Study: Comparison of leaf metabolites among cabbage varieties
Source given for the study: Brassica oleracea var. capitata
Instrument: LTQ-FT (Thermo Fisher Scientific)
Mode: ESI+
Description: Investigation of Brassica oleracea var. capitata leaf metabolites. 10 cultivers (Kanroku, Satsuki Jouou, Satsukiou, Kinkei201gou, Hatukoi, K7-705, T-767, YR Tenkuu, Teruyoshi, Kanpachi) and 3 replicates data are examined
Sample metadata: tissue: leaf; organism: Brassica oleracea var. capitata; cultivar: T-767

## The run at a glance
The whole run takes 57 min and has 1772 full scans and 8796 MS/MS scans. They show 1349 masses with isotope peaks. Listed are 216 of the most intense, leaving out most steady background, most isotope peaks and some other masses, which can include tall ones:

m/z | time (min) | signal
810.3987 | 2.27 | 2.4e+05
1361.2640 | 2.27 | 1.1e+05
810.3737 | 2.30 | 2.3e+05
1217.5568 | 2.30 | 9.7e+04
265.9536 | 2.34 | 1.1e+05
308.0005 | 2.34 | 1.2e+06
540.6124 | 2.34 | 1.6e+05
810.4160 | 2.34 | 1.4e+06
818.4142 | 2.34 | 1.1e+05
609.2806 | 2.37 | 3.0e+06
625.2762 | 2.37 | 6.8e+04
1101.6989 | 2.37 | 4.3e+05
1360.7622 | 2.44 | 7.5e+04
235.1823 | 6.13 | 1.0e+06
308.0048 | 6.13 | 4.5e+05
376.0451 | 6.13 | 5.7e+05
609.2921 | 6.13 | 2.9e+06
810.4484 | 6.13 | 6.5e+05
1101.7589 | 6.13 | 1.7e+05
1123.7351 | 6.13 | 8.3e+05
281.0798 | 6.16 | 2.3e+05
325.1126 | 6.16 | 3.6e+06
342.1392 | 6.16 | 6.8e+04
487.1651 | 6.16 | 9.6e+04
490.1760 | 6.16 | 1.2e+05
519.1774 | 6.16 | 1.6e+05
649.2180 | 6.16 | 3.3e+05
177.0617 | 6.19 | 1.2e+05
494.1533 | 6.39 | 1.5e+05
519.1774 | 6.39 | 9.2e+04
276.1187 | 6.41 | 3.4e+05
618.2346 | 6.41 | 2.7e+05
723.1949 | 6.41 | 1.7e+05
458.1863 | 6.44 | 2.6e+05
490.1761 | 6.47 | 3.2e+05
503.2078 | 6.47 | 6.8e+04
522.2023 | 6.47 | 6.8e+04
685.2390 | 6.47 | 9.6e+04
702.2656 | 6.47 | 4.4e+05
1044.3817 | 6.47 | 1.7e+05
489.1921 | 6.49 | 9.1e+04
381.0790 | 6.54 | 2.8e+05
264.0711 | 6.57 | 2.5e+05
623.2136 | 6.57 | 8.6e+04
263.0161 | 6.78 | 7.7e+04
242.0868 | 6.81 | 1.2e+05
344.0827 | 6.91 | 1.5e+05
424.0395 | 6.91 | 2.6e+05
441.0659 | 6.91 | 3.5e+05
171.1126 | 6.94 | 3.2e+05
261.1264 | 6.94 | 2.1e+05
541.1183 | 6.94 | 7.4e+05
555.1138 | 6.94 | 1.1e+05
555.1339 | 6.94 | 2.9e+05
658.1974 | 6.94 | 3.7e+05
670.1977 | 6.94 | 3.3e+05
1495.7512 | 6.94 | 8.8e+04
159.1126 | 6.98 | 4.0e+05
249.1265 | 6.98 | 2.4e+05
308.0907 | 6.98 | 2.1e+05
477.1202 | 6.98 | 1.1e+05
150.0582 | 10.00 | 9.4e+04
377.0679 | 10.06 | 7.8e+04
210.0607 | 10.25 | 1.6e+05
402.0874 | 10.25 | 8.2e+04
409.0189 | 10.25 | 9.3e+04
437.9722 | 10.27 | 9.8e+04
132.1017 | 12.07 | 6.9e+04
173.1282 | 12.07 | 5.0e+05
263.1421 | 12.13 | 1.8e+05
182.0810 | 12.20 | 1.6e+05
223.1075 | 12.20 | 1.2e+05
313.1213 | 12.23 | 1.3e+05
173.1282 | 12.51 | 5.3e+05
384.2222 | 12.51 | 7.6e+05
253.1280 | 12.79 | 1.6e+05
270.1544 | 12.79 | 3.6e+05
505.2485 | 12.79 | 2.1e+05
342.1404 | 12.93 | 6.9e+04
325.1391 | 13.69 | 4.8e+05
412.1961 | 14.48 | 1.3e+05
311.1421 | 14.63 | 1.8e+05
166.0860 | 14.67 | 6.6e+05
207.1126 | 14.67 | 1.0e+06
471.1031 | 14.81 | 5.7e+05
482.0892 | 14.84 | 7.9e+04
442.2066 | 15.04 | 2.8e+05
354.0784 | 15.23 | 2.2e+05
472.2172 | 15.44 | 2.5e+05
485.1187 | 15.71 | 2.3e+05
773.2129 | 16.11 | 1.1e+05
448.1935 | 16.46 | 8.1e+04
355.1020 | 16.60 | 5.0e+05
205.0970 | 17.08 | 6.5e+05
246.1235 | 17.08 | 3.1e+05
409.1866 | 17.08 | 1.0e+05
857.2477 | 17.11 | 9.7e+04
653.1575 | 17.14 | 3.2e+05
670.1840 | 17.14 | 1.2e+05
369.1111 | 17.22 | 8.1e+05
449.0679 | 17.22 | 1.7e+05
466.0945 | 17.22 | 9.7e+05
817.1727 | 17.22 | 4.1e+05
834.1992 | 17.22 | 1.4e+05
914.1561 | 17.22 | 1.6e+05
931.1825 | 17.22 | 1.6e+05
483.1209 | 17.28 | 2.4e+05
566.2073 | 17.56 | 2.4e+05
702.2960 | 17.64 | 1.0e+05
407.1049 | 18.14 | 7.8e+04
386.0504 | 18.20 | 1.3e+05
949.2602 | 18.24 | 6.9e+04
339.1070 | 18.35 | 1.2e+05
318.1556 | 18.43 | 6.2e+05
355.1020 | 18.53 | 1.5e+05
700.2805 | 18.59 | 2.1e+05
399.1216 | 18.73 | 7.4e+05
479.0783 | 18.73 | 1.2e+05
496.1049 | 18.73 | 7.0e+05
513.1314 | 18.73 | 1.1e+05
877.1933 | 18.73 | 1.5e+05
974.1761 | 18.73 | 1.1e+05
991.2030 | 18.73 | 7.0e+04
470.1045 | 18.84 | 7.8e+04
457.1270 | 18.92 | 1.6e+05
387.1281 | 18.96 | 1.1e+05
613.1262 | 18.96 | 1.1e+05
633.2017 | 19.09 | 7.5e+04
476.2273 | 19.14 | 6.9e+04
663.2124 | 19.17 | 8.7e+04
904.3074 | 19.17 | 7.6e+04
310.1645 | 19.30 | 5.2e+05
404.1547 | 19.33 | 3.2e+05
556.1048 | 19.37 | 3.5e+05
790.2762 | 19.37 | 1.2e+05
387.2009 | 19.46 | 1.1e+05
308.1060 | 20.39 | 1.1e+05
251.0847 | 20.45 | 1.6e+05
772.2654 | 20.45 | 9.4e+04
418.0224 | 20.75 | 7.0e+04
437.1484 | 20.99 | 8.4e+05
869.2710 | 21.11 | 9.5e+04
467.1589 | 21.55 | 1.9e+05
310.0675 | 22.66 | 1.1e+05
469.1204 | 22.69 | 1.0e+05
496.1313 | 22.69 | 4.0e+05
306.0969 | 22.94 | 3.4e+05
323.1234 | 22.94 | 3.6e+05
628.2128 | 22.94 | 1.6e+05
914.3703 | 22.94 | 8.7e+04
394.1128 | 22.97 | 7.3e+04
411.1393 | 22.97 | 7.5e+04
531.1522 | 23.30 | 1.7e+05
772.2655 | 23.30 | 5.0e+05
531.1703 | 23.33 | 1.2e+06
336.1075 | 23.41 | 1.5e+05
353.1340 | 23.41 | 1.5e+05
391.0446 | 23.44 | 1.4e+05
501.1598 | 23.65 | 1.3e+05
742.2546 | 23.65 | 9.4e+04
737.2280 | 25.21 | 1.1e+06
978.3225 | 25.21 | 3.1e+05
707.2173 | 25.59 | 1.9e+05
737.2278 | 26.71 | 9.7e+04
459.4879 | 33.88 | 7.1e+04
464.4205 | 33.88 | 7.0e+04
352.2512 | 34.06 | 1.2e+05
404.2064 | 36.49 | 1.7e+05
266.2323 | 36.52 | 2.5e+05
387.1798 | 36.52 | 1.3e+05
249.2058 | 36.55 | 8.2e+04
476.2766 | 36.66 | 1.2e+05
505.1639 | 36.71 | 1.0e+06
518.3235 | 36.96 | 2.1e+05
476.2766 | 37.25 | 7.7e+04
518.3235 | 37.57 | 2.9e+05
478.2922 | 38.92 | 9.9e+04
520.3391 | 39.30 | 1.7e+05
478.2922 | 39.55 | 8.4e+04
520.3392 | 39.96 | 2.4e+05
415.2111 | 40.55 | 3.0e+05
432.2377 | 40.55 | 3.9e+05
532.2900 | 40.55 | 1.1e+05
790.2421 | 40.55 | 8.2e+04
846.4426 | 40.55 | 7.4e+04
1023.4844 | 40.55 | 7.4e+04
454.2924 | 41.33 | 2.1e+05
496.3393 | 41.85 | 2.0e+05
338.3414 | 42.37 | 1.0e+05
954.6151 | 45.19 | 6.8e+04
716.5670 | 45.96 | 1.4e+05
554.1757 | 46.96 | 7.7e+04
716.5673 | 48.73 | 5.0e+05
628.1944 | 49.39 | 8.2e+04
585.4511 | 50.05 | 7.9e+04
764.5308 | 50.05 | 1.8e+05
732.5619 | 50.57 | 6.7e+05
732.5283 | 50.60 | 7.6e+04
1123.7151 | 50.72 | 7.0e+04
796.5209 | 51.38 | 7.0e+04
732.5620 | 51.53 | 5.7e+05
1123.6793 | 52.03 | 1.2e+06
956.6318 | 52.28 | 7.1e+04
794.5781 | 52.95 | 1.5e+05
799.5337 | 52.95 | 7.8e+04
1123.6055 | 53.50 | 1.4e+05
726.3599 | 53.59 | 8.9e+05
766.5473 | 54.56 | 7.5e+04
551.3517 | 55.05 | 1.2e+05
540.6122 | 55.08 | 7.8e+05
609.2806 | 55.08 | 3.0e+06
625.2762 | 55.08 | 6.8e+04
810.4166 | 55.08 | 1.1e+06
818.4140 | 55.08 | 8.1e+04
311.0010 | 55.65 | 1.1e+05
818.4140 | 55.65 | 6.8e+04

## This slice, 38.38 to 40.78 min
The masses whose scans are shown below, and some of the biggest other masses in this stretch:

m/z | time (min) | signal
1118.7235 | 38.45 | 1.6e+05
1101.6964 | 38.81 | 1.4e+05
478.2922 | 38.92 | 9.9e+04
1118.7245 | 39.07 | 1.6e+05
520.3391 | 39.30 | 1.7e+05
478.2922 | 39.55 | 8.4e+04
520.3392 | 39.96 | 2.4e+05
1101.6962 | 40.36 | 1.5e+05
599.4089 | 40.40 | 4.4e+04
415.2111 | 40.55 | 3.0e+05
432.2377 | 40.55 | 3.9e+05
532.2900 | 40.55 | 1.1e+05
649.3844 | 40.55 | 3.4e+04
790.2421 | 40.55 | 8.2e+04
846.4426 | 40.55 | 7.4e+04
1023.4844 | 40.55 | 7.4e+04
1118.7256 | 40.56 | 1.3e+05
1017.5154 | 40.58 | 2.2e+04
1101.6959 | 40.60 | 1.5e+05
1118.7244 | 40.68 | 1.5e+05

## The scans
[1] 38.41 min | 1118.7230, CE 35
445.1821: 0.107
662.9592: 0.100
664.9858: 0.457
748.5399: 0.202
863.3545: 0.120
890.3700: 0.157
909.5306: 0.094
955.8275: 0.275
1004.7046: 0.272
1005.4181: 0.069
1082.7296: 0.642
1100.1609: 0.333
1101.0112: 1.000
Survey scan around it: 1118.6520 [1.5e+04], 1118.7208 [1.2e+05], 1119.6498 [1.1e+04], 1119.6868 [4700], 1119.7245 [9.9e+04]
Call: Tentative composition C60H96N9O11+. Another ion of the same compound would help confirm this. Some main peaks are unassigned, so the spectrum may be mixed.

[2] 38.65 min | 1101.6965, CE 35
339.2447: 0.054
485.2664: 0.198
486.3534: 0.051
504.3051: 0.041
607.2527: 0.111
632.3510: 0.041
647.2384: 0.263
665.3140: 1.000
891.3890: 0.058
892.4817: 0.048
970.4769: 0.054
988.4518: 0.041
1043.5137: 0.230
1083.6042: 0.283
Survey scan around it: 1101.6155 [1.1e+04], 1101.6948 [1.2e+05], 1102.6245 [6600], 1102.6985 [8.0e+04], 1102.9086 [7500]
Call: [M+H]+ of C60H92N8O11; a weak lead is Aureobasidin A, CCC(C)C1NC(=O)C2CCCN2C(=O)C(Cc2ccccc2)N(C)C(=O)C(Cc2ccccc2)NC(=O)C(C(C)C)N(C)C(=O)C(C(C)CC)OC(=O)C(C(C)(C)O)N(C)C(=O)C(CC(C)C)NC(=O)C(C(C)C)N(C)C1=O or something close to it.
Chance of each structure for C60H92N8O11 [M+H]+: Aureobasidin A, CCC(C)C1NC(=O)C2CCCN2C(=O)C(Cc2ccccc2)N(C)C(=O)C(Cc2ccccc2)NC(=O)C(C(C)C)N(C)C(=O)C(C(C)CC)OC(=O)C(C(C)(C)O)N(C)C(=O)C(CC(C)C)NC(=O)C(C(C)C)N(C)C1=O, p=32%; none of these, p=68%
Peak assignments: 892.4817 = C46H66N7O11+

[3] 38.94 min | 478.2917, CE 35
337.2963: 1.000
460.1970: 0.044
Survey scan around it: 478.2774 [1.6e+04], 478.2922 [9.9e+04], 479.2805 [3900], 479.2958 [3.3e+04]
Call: Tentatively the lipid LPE 18:2 (C23H44NO7P, [M+H]+). A better scan would help confirm this.

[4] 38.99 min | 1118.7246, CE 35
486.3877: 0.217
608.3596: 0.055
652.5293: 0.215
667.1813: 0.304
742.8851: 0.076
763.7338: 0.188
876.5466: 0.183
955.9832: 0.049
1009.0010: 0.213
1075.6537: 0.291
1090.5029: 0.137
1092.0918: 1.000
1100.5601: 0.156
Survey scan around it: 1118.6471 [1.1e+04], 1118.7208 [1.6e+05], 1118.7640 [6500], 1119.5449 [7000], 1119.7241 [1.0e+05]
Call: Tentative composition C60H96N9O11+. Another ion of the same compound would help confirm this. Some main peaks are unassigned, so the spectrum may be mixed.

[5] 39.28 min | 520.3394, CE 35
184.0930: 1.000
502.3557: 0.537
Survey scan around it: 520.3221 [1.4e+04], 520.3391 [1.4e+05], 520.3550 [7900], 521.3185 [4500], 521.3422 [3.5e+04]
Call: Tentative composition C26H51NO7P+. A better scan would help confirm this.

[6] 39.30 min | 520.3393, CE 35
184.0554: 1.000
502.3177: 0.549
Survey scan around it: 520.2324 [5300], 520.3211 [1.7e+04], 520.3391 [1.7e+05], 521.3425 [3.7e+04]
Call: Tentative composition C26H51NO7P+. A better scan would help confirm this. Some main peaks are unassigned, so the spectrum may be mixed.

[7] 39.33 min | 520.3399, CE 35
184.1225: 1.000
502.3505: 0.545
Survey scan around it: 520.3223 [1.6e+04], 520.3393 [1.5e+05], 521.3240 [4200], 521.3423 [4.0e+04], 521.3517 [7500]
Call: Tentative composition C26H51NO7P+. A better scan would help confirm this. Some main peaks are unassigned, so the spectrum may be mixed.

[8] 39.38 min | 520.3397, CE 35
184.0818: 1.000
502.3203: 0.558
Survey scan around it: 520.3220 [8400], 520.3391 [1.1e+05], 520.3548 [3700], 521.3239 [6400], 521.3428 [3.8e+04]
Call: Tentative composition C26H51NO7P+. A better scan would help confirm this.

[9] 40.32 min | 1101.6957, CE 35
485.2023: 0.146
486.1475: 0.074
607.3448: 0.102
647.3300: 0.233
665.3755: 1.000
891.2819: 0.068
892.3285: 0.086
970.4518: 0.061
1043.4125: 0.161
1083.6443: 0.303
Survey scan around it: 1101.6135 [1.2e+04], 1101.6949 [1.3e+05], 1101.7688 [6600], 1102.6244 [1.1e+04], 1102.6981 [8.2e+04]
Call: [M+H]+ of C60H92N8O11; a weak lead is Aureobasidin A, CCC(C)C1NC(=O)C2CCCN2C(=O)C(Cc2ccccc2)N(C)C(=O)C(Cc2ccccc2)NC(=O)C(C(C)C)N(C)C(=O)C(C(C)CC)OC(=O)C(C(C)(C)O)N(C)C(=O)C(CC(C)C)NC(=O)C(C(C)C)N(C)C1=O or something close to it.

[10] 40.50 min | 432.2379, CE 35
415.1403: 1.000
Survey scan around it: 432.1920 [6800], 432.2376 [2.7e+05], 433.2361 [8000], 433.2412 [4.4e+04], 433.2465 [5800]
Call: Tentative composition C24H34NO6+. A better scan would help confirm this. Some main peaks are unassigned, so the spectrum may be mixed.

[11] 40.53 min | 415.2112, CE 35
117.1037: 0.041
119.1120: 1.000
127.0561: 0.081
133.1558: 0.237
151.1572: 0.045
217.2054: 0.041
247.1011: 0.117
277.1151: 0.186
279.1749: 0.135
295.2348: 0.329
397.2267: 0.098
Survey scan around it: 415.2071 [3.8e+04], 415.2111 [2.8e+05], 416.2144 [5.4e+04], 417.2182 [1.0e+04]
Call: Tentative composition C24H31O6+. Another ion of the same compound would help confirm this. Some main peaks are unassigned, so the spectrum may be mixed.

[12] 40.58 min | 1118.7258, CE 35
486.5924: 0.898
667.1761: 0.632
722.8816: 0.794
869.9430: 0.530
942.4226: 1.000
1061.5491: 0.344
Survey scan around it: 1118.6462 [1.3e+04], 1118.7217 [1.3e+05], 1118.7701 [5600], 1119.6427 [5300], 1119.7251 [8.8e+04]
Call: Tentative composition C60H96N9O11+. Another ion of the same compound would help confirm this. Some main peaks are unassigned, so the spectrum may be mixed.

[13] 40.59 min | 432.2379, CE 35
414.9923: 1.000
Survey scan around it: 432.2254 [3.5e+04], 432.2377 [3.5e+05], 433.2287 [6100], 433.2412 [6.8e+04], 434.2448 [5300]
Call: Tentative composition C24H34NO6+. A better scan would help confirm this. Some main peaks are unassigned, so the spectrum may be mixed.

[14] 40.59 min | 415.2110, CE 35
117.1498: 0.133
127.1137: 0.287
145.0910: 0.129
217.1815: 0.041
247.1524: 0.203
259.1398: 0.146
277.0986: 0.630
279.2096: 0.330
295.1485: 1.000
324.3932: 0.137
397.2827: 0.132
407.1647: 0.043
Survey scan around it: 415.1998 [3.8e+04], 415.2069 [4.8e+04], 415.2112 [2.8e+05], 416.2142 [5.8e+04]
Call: Tentative composition C24H31O6+. Another ion of the same compound would help confirm this. Some main peaks are unassigned, so the spectrum may be mixed.

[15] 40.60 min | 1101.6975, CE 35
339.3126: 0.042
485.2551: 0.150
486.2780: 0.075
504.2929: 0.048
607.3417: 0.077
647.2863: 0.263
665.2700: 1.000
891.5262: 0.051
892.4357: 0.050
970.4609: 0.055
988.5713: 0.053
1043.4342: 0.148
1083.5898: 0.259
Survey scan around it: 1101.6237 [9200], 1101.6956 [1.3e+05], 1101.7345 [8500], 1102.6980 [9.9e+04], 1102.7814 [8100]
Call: [M+H]+ of C60H92N8O11; a weak lead is Aureobasidin A, CCC(C)C1NC(=O)C2CCCN2C(=O)C(Cc2ccccc2)N(C)C(=O)C(Cc2ccccc2)NC(=O)C(C(C)C)N(C)C(=O)C(C(C)CC)OC(=O)C(C(C)(C)O)N(C)C(=O)C(CC(C)C)NC(=O)C(C(C)C)N(C)C1=O or something close to it. A better scan would help confirm this.
Peak assignments: 988.5713 = C53H78N7O11+; 339.3126 = C19H39N4O+

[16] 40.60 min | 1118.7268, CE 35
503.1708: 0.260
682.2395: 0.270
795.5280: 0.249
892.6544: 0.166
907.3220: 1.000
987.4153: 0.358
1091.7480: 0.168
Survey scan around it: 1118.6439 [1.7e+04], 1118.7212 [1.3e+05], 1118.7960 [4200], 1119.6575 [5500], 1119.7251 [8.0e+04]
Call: Tentative composition C60H96N9O11+. Another ion of the same compound would help confirm this. Some main peaks are unassigned, so the spectrum may be mixed.

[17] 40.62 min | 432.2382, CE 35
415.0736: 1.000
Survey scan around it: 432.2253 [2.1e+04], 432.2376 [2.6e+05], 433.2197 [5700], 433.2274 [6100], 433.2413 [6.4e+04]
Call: Tentative composition C24H34NO6+. A better scan would help confirm this. Some main peaks are unassigned, so the spectrum may be mixed.

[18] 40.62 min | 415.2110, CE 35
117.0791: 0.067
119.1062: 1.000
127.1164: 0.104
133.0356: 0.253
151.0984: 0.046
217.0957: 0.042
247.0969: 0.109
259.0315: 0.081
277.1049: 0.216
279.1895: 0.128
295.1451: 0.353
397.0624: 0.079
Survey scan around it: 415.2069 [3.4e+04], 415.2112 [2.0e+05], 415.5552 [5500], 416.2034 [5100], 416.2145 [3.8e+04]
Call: Tentative composition C24H31O6+. Another ion of the same compound would help confirm this.
Peak assignments: 277.1049 = C15H17O5+; 247.0969 = C14H15O4+; 119.1062 = C6H15O2+

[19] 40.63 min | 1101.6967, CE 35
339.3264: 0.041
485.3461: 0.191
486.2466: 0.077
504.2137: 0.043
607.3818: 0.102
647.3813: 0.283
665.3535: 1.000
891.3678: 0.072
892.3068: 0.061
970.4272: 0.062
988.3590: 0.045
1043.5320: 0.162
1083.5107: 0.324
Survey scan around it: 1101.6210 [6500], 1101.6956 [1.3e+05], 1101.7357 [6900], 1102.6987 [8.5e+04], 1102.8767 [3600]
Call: [M+H]+ of C60H92N8O11; a weak lead is Aureobasidin A, CCC(C)C1NC(=O)C2CCCN2C(=O)C(Cc2ccccc2)N(C)C(=O)C(Cc2ccccc2)NC(=O)C(C(C)C)N(C)C(=O)C(C(C)CC)OC(=O)C(C(C)(C)O)N(C)C(=O)C(CC(C)C)NC(=O)C(C(C)C)N(C)C1=O or something close to it. A better scan would help confirm this.

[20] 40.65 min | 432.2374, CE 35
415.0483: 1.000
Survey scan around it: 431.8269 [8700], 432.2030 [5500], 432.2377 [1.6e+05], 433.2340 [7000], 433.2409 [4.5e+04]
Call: Tentative composition C24H34NO6+. A better scan would help confirm this. Some main peaks are unassigned, so the spectrum may be mixed.

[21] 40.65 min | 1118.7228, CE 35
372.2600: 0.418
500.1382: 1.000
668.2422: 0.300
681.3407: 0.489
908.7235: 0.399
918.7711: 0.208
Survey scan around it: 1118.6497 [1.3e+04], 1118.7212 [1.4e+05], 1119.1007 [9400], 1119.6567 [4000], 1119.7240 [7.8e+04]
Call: [M+NH4]+ of C60H92N8O11; a weak lead is Aureobasidin A, CCC(C)C1NC(=O)C2CCCN2C(=O)C(Cc2ccccc2)N(C)C(=O)C(Cc2ccccc2)NC(=O)C(C(C)C)N(C)C(=O)C(C(C)CC)OC(=O)C(C(C)(C)O)N(C)C(=O)C(CC(C)C)NC(=O)C(C(C)C)N(C)C1=O or something close to it. Another ion of the same compound would help confirm this.
Peak assignments: 668.2422 = C29H34N9O10+

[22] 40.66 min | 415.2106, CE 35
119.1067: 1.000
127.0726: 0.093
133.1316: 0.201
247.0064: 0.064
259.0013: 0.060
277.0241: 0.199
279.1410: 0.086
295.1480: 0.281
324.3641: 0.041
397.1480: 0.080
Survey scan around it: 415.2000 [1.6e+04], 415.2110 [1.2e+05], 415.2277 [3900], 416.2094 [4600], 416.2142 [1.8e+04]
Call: Tentative composition C24H31O6+. Another ion of the same compound would help confirm this.
Peak assignments: 295.1480 = C23H19+; 119.1067 = C6H15O2+

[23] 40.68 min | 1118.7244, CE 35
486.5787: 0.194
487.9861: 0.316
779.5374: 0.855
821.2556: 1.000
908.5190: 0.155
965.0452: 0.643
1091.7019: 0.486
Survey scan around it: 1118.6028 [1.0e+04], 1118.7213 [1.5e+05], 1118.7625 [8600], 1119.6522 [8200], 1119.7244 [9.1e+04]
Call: Tentative composition C60H96N9O11+. Another ion of the same compound would help confirm this. Some main peaks are unassigned, so the spectrum may be mixed.

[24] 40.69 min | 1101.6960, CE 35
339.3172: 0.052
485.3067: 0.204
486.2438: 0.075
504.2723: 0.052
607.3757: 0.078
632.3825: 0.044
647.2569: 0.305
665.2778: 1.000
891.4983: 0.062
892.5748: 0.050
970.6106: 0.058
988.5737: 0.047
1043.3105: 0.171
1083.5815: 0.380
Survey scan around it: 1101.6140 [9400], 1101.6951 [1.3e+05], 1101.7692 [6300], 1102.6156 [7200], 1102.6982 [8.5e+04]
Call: [M+H]+ of C60H92N8O11; a weak lead is Aureobasidin A, CCC(C)C1NC(=O)C2CCCN2C(=O)C(Cc2ccccc2)N(C)C(=O)C(Cc2ccccc2)NC(=O)C(C(C)C)N(C)C(=O)C(C(C)CC)OC(=O)C(C(C)(C)O)N(C)C(=O)C(CC(C)C)NC(=O)C(C(C)C)N(C)C1=O or something close to it.
Peak assignments: 988.5737 = C53H78N7O11+; 891.4983 = C46H67N8O10+; 665.2778 = C34H41N4O10+

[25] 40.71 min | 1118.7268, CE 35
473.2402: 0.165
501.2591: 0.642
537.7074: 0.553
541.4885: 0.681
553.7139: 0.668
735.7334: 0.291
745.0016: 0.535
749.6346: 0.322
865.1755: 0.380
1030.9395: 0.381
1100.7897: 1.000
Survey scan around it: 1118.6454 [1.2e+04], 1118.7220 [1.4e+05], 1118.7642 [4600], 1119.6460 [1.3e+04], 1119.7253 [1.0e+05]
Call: Tentative composition C60H96N9O11+. Another ion of the same compound would help confirm this. Some main peaks are unassigned, so the spectrum may be mixed.

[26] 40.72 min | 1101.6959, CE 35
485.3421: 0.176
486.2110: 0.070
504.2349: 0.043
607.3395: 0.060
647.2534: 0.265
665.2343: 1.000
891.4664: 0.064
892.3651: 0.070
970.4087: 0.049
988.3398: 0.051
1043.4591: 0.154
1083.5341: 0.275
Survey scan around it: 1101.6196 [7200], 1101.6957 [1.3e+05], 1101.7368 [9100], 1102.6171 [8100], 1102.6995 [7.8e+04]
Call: [M+H]+ of C60H92N8O11; a weak lead is Aureobasidin A, CCC(C)C1NC(=O)C2CCCN2C(=O)C(Cc2ccccc2)N(C)C(=O)C(Cc2ccccc2)NC(=O)C(C(C)C)N(C)C(=O)C(C(C)CC)OC(=O)C(C(C)(C)O)N(C)C(=O)C(CC(C)C)NC(=O)C(C(C)C)N(C)C1=O or something close to it. A better scan would help confirm this.
Peak assignments: 891.4664 = C45H63N8O11+; 665.2343 = C30H33N8O10+

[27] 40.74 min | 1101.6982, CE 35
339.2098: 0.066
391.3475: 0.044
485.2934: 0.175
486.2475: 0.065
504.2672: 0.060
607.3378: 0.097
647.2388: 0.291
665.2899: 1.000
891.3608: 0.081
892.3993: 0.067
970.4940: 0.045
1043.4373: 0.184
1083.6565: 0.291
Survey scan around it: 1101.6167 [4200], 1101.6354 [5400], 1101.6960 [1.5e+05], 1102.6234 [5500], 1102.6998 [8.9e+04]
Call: [M+H]+ of C60H92N8O11; a weak lead is Aureobasidin A, CCC(C)C1NC(=O)C2CCCN2C(=O)C(Cc2ccccc2)N(C)C(=O)C(Cc2ccccc2)NC(=O)C(C(C)C)N(C)C(=O)C(C(C)CC)OC(=O)C(C(C)(C)O)N(C)C(=O)C(CC(C)C)NC(=O)C(C(C)C)N(C)C1=O or something close to it. A better scan would help confirm this.
Peak assignments: 391.3475 = C17H43N8O2+

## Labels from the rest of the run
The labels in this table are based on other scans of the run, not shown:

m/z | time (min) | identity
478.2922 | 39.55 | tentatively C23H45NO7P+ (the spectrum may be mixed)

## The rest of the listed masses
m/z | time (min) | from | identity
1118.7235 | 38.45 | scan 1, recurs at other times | tentatively C60H96N9O11+ (the spectrum may be mixed) (perhaps background, or a peak's tail)
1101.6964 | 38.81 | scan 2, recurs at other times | tentatively Aureobasidin A or an isomer, C60H92N8O11 [M+H]+ (perhaps background, or a peak's tail)
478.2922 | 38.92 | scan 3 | tentatively LPE 18:2, C23H44NO7P [M+H]+
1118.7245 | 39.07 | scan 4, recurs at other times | tentatively C60H96N9O11+ (the spectrum may be mixed) (perhaps background, or a peak's tail)
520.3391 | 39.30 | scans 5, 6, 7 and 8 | tentatively C26H51NO7P+
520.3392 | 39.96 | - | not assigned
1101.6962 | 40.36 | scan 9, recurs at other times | tentatively Aureobasidin A or an isomer, C60H92N8O11 [M+H]+ (perhaps background, or a peak's tail)
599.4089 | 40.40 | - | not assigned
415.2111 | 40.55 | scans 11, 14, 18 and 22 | tentatively C24H31O6+ (the spectrum may be mixed)
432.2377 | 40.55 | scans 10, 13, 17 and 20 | tentatively C24H34NO6+ (the spectrum may be mixed)
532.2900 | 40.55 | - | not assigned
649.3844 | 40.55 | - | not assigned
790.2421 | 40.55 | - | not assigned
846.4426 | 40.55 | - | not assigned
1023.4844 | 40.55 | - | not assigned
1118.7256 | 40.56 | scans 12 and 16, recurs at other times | tentatively C60H96N9O11+ (the spectrum may be mixed) (perhaps background, or a peak's tail)
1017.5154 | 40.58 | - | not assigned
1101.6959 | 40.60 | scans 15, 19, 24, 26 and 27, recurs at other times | tentatively Aureobasidin A or an isomer, C60H92N8O11 [M+H]+ (perhaps background, or a peak's tail)
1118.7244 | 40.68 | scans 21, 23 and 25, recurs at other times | tentatively Aureobasidin A or an isomer, C60H92N8O11 [M+NH4]+ (perhaps background, or a peak's tail)